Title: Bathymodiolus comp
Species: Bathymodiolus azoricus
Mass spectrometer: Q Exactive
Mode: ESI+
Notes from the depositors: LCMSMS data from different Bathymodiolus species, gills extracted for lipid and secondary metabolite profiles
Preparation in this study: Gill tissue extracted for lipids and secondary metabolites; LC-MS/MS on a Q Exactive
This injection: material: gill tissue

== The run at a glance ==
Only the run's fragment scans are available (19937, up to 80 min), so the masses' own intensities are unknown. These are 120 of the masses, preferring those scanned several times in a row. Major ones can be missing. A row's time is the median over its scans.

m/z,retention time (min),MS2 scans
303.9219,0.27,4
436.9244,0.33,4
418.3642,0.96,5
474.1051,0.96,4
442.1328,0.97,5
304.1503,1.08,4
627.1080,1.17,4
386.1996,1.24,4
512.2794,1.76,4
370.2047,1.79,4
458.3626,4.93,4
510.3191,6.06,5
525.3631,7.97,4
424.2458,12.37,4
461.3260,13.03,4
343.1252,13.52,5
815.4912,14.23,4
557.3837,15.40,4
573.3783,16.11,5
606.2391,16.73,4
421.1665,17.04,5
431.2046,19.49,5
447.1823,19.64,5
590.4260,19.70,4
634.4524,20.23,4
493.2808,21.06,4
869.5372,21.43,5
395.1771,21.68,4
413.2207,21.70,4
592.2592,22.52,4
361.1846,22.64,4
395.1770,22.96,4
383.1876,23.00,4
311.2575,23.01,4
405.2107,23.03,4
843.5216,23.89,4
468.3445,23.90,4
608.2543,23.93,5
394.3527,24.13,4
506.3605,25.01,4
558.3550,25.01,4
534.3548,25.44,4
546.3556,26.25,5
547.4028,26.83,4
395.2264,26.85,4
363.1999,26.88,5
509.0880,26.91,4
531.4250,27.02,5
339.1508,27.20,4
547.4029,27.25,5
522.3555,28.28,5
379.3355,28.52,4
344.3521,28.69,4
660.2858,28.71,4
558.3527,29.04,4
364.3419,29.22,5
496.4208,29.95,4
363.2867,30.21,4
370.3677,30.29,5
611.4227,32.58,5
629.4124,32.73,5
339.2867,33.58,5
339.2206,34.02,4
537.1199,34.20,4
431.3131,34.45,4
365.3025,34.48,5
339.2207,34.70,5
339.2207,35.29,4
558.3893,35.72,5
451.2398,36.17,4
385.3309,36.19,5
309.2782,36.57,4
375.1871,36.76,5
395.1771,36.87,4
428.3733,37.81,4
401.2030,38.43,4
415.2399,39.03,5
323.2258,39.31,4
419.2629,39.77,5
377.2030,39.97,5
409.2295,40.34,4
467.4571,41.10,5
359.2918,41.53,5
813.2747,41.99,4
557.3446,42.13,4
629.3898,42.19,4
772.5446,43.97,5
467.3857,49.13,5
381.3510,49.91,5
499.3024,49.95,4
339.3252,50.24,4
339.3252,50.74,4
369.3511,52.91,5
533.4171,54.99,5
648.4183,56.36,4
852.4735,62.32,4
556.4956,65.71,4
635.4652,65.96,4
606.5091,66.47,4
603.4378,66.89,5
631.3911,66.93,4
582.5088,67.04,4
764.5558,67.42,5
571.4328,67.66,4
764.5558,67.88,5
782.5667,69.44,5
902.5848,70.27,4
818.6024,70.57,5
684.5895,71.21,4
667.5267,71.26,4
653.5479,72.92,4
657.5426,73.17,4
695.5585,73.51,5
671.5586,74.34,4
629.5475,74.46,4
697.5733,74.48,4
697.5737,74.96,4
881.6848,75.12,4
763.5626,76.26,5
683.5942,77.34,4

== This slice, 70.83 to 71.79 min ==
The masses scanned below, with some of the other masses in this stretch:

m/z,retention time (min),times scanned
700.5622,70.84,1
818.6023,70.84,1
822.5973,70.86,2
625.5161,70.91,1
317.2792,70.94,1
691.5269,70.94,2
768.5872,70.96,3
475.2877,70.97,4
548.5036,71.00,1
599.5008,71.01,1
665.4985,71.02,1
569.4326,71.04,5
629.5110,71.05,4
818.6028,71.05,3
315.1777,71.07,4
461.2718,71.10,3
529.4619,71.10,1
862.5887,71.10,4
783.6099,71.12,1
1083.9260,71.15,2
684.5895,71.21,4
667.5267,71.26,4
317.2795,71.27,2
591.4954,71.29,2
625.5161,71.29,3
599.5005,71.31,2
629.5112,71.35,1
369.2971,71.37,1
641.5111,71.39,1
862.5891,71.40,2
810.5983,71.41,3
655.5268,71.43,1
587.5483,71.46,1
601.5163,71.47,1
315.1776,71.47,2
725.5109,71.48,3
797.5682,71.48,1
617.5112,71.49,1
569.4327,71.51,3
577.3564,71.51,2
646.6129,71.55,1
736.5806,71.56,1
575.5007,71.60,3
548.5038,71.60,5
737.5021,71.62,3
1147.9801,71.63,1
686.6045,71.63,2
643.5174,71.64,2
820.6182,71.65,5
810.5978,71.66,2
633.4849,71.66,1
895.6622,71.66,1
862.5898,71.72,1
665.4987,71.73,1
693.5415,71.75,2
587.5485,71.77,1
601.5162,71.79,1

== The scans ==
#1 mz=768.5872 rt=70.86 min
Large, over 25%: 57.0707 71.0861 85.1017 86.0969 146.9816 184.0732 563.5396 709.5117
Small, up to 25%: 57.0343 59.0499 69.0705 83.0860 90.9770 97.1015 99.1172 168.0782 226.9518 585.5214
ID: Tentative composition C42H84NNaO7P+. Likely class: Glycerophospholipids.
Fragment ions:
- 585.5214 = C37H70NaO3+ loss of C5H14NO4P
- 146.9816 = C2H5NaO4P+
- 99.1172 = C7H15+
- 97.1015 = C7H13+
- 86.0969 = C5H12N+
- 85.1017 = C6H13+
- 83.0860 = C6H11+
- 71.0861 = C5H11+
- 69.0705 = C5H9+
- 59.0499 = C3H7O+
- 57.0707 = C4H9+
- 57.0343 = C3H5O+

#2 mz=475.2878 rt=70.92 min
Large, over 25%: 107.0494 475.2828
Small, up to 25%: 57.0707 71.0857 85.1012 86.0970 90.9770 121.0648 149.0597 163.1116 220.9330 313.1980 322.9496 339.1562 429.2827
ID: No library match. Formula: undetermined. Precursor loses CH2O2 to 429.2827. Fragments with one fitting formula: 107.0494 C7H7O+, 86.0970 C5H12N+, 71.0857 C5H11+.

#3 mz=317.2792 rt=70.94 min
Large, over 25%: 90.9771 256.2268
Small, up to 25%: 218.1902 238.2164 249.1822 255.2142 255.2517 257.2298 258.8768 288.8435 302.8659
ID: Tentative composition C17H37N2O3+.

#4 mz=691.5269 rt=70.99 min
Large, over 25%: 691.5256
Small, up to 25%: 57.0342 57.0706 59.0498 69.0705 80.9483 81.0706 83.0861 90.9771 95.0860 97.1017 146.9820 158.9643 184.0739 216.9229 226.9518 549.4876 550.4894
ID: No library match. Formula: undetermined. Fragments with one fitting formula: 97.1017 C7H13+, 95.0860 C7H11+, 83.0861 C6H11+, 81.0706 C6H9+, 69.0705 C5H9+, 59.0498 C3H7O+, 57.0706 C4H9+, 57.0342 C3H5O+.

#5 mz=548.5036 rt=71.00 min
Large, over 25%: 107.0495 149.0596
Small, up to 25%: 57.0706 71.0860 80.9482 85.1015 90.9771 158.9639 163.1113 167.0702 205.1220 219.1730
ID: Likely Irganox 1076, CCCCCCCCCCCCCCCCCCOC(=O)CCc1cc(C(C)(C)C)c(O)c(C(C)(C)C)c1 or a close isomer (C35H62O3, [M+NH4]+). Likely class: Fatty Acyls.
Fragment ions:
- 205.1220 = C13H17O2+
- 167.0702 = C9H11O3+
- 163.1113 = C11H15O+
- 149.0596 = C9H9O2+
- 107.0495 = C7H7O+
- 85.1015 = C6H13+
- 71.0860 = C5H11+
- 57.0706 = C4H9+

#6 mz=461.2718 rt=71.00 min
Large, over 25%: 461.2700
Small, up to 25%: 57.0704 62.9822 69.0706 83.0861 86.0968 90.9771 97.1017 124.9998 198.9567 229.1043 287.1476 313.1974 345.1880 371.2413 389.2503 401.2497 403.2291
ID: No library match. Formula: undetermined. Fragments with one fitting formula: 97.1017 C7H13+, 86.0968 C5H12N+, 83.0861 C6H11+, 69.0706 C5H9+, 57.0704 C4H9+.

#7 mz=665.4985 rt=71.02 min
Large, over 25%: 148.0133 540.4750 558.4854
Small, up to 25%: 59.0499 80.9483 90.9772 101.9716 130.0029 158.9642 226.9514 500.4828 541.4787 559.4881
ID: Tentatively CCCCCCCCCC=CCCC=CC(O)C(COP(=O)(O)CCN)NC(=O)CCCCCCCCCCCCCCC or a related isomer (C36H71N2O5P, [M+Na]+). This ion alone may not settle the call.
Fragment ions:
- 540.4750 = C34H63NNaO2+ loss of C2H8NO3P
- 148.0133 = C2H8NNaO3P+

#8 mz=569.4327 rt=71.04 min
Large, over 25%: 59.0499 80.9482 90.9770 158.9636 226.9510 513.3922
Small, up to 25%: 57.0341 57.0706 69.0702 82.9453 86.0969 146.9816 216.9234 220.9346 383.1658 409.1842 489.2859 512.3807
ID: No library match. Formula: undetermined. Fragments with one fitting formula: 86.0969 C5H12N+, 69.0702 C5H9+, 59.0499 C3H7O+, 57.0706 C4H9+, 57.0341 C3H5O+.

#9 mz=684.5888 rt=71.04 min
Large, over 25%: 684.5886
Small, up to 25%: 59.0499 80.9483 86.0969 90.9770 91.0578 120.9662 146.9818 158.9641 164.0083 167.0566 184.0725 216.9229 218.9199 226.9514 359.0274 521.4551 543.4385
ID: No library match. Formula: undetermined. Fragments with one fitting formula: 167.0566 C6H7N4O2+, 86.0969 C5H12N+, 59.0499 C3H7O+.

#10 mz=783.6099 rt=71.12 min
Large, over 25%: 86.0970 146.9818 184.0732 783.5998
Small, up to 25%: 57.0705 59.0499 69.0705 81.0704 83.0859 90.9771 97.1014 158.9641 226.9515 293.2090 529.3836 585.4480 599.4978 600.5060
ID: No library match. Formula: undetermined. Fragments with one fitting formula: 97.1014 C7H13+, 86.0970 C5H12N+, 83.0859 C6H11+, 81.0704 C6H9+, 69.0705 C5H9+, 59.0499 C3H7O+, 57.0705 C4H9+.

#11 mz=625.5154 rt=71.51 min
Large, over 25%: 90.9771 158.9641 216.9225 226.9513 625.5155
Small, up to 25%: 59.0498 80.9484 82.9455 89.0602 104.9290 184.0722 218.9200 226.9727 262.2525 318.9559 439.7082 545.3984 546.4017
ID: Reads as inorganic or metal-containing ion.

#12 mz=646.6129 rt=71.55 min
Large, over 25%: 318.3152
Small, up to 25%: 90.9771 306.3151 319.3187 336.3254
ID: Tentatively the lipid Cer 42:3;O2 (C42H79NO3, [M+H]+).
Fragment ions:
- 318.3152 = C22H40N+

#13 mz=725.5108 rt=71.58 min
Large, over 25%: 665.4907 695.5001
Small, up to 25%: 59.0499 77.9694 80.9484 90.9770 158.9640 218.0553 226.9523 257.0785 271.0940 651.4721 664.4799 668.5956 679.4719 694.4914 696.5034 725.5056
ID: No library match. Formula: undetermined. Precursor loses C2H6O to 679.4719, C2H4O2 to 665.4907. Fragments with one fitting formula: 59.0499 C3H7O+.

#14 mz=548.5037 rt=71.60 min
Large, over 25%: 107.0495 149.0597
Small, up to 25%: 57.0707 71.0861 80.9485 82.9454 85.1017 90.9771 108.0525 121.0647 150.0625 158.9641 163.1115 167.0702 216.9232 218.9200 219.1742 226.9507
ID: Likely Irganox 1076, CCCCCCCCCCCCCCCCCCOC(=O)CCc1cc(C(C)(C)C)c(O)c(C(C)(C)C)c1 or a close isomer (C35H62O3, [M+NH4]+). Likely class: Fatty Acyls.
Fragment ions:
- 167.0702 = C9H11O3+
- 163.1115 = C11H15O+
- 149.0597 = C9H9O2+
- 107.0495 = C7H7O+
- 85.1017 = C6H13+
- 71.0861 = C5H11+
- 57.0707 = C4H9+

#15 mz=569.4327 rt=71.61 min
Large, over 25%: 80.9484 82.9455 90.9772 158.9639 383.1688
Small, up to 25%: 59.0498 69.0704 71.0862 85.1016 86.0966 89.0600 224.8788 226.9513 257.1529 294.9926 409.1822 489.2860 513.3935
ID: Ion formula C35H62KO3+; adduct and structure open. This ion alone may not settle the call.

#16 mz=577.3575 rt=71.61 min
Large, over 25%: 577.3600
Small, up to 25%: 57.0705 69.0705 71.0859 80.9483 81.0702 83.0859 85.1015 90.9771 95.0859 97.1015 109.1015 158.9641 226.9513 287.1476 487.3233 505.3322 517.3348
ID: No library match. Formula: undetermined. Fragments with one fitting formula: 109.1015 C8H13+, 97.1015 C7H13+, 95.0859 C7H11+, 85.1015 C6H13+, 83.0859 C6H11+, 81.0702 C6H9+, 71.0859 C5H11+, 69.0705 C5H9+, 57.0705 C4H9+.

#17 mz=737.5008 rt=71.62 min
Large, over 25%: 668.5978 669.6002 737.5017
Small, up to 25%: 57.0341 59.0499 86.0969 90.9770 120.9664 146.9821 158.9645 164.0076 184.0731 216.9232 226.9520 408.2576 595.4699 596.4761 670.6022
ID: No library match. Formula: undetermined. Fragments with one fitting formula: 86.0969 C5H12N+, 59.0499 C3H7O+.

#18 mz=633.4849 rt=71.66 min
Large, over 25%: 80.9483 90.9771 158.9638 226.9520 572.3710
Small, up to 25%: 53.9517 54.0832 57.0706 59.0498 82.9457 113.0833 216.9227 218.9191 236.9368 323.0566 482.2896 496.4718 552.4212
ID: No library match. Formula: undetermined. Fragments with one fitting formula: 59.0498 C3H7O+, 57.0706 C4H9+.

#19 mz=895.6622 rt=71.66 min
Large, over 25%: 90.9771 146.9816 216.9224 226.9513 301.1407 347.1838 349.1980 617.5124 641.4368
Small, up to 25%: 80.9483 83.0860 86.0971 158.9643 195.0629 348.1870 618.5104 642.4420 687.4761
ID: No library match. Formula: undetermined. Fragments with one fitting formula: 86.0971 C5H12N+, 83.0860 C6H11+.

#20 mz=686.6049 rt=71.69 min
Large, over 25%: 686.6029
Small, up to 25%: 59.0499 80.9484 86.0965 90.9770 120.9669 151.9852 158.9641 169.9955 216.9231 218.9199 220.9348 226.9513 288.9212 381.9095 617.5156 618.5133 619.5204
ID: Reads as inorganic or metal-containing ion.

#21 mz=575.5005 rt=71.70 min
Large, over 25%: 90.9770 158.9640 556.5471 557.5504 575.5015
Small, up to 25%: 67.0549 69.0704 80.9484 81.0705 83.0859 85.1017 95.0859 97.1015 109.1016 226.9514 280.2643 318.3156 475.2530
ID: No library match. Formula: undetermined. Fragments with one fitting formula: 109.1016 C8H13+, 97.1015 C7H13+, 95.0859 C7H11+, 85.1017 C6H13+, 83.0859 C6H11+, 81.0705 C6H9+, 69.0704 C5H9+, 67.0549 C5H7+.

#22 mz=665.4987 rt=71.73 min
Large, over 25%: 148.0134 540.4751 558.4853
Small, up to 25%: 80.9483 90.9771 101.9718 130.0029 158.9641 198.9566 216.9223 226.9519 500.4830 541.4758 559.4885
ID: Likely formula C36H71N2O5P ([M+Na]+, ion C36H71N2NaO5P+). This ion alone may not settle the call.
Fragment ions:
- 540.4751 = C34H63NNaO2+ loss of C2H8NO3P
- 148.0134 = C2H8NNaO3P+

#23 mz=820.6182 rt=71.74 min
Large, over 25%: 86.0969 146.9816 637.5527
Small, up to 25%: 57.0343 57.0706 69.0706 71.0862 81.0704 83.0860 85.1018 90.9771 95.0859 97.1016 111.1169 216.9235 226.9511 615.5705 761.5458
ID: Tentatively the lipid PC O-38:3 (C46H88NO7P, [M+Na]+).
Fragment ions:
- 761.5458 = C43H79NaO7P+ loss of C3H9N
- 146.9816 = C2H5NaO4P+
- 111.1169 = C8H15+
- 97.1016 = C7H13+
- 95.0859 = C7H11+
- 86.0969 = C5H12N+
- 85.1018 = C6H13+
- 83.0860 = C6H11+
- 81.0704 = C6H9+
- 71.0862 = C5H11+
- 69.0706 = C5H9+
- 57.0706 = C4H9+
- 57.0343 = C3H5O+

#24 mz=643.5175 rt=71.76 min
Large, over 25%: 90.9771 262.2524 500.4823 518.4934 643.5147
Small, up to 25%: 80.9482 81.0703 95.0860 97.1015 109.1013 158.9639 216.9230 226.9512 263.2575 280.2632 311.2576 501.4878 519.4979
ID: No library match. Formula: undetermined. Fragments with one fitting formula: 97.1015 C7H13+, 95.0860 C7H11+, 81.0703 C6H9+.

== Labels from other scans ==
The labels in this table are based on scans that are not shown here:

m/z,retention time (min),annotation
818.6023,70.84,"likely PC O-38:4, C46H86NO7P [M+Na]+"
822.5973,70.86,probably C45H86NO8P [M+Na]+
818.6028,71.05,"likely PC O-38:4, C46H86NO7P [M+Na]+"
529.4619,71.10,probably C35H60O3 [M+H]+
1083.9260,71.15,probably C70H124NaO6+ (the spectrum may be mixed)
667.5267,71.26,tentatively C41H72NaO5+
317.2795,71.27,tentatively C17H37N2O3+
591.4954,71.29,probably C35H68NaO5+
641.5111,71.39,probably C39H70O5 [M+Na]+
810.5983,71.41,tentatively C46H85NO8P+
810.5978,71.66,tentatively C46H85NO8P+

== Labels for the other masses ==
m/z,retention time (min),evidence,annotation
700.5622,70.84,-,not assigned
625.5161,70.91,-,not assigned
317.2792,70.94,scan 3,tentatively C17H37N2O3+
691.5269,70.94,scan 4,not assigned
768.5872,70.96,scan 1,tentatively C42H84NNaO7P+
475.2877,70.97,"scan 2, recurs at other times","not assigned (perhaps background, or a peak's tail)"
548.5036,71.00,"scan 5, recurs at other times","likely Irganox 1076 or an isomer, C35H62O3 [M+NH4]+, usually a lab contaminant (perhaps background, or a peak's tail)"
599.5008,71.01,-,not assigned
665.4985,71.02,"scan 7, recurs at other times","tentatively CCCCCCCCCC=CCCC=CC(O)C(COP(=O)(O)CCN)NC(=O)CCCCCCCCCCCCCCC or an isomer, C36H71N2O5P [M+Na]+ (perhaps background, or a peak's tail)"
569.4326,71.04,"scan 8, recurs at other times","not assigned (perhaps background, or a peak's tail)"
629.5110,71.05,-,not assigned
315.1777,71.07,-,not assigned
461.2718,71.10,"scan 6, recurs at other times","not assigned (perhaps background, or a peak's tail)"
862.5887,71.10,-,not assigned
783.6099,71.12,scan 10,not assigned
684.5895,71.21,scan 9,not assigned
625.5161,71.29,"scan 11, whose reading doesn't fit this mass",not assigned
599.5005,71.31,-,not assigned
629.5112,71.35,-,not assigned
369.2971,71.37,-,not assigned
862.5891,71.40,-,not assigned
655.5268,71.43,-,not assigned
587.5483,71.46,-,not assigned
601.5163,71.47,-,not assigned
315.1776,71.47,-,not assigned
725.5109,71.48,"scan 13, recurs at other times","not assigned (perhaps background, or a peak's tail)"
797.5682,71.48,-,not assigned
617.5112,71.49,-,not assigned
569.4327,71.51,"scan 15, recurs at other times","probably C35H62KO3+ (perhaps background, or a peak's tail)"
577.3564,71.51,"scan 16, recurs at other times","not assigned (perhaps background, or a peak's tail)"
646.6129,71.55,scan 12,"tentatively Cer 42:3;O2, C42H79NO3 [M+H]+"
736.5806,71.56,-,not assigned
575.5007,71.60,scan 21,not assigned
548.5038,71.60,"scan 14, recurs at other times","likely Irganox 1076 or an isomer, C35H62O3 [M+NH4]+, usually a lab contaminant (perhaps background, or a peak's tail)"
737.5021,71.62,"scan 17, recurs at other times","not assigned (perhaps background, or a peak's tail)"
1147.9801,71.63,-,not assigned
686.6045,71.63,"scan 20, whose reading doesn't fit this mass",not assigned
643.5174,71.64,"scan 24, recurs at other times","not assigned (perhaps background, or a peak's tail)"
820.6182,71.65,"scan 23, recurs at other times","tentatively PC O-38:3, C46H88NO7P [M+Na]+ (perhaps background, or a peak's tail)"
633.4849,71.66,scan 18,not assigned
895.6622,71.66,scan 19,not assigned
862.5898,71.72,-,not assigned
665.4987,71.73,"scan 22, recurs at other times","probably C36H71N2O5P [M+Na]+ (perhaps background, or a peak's tail)"
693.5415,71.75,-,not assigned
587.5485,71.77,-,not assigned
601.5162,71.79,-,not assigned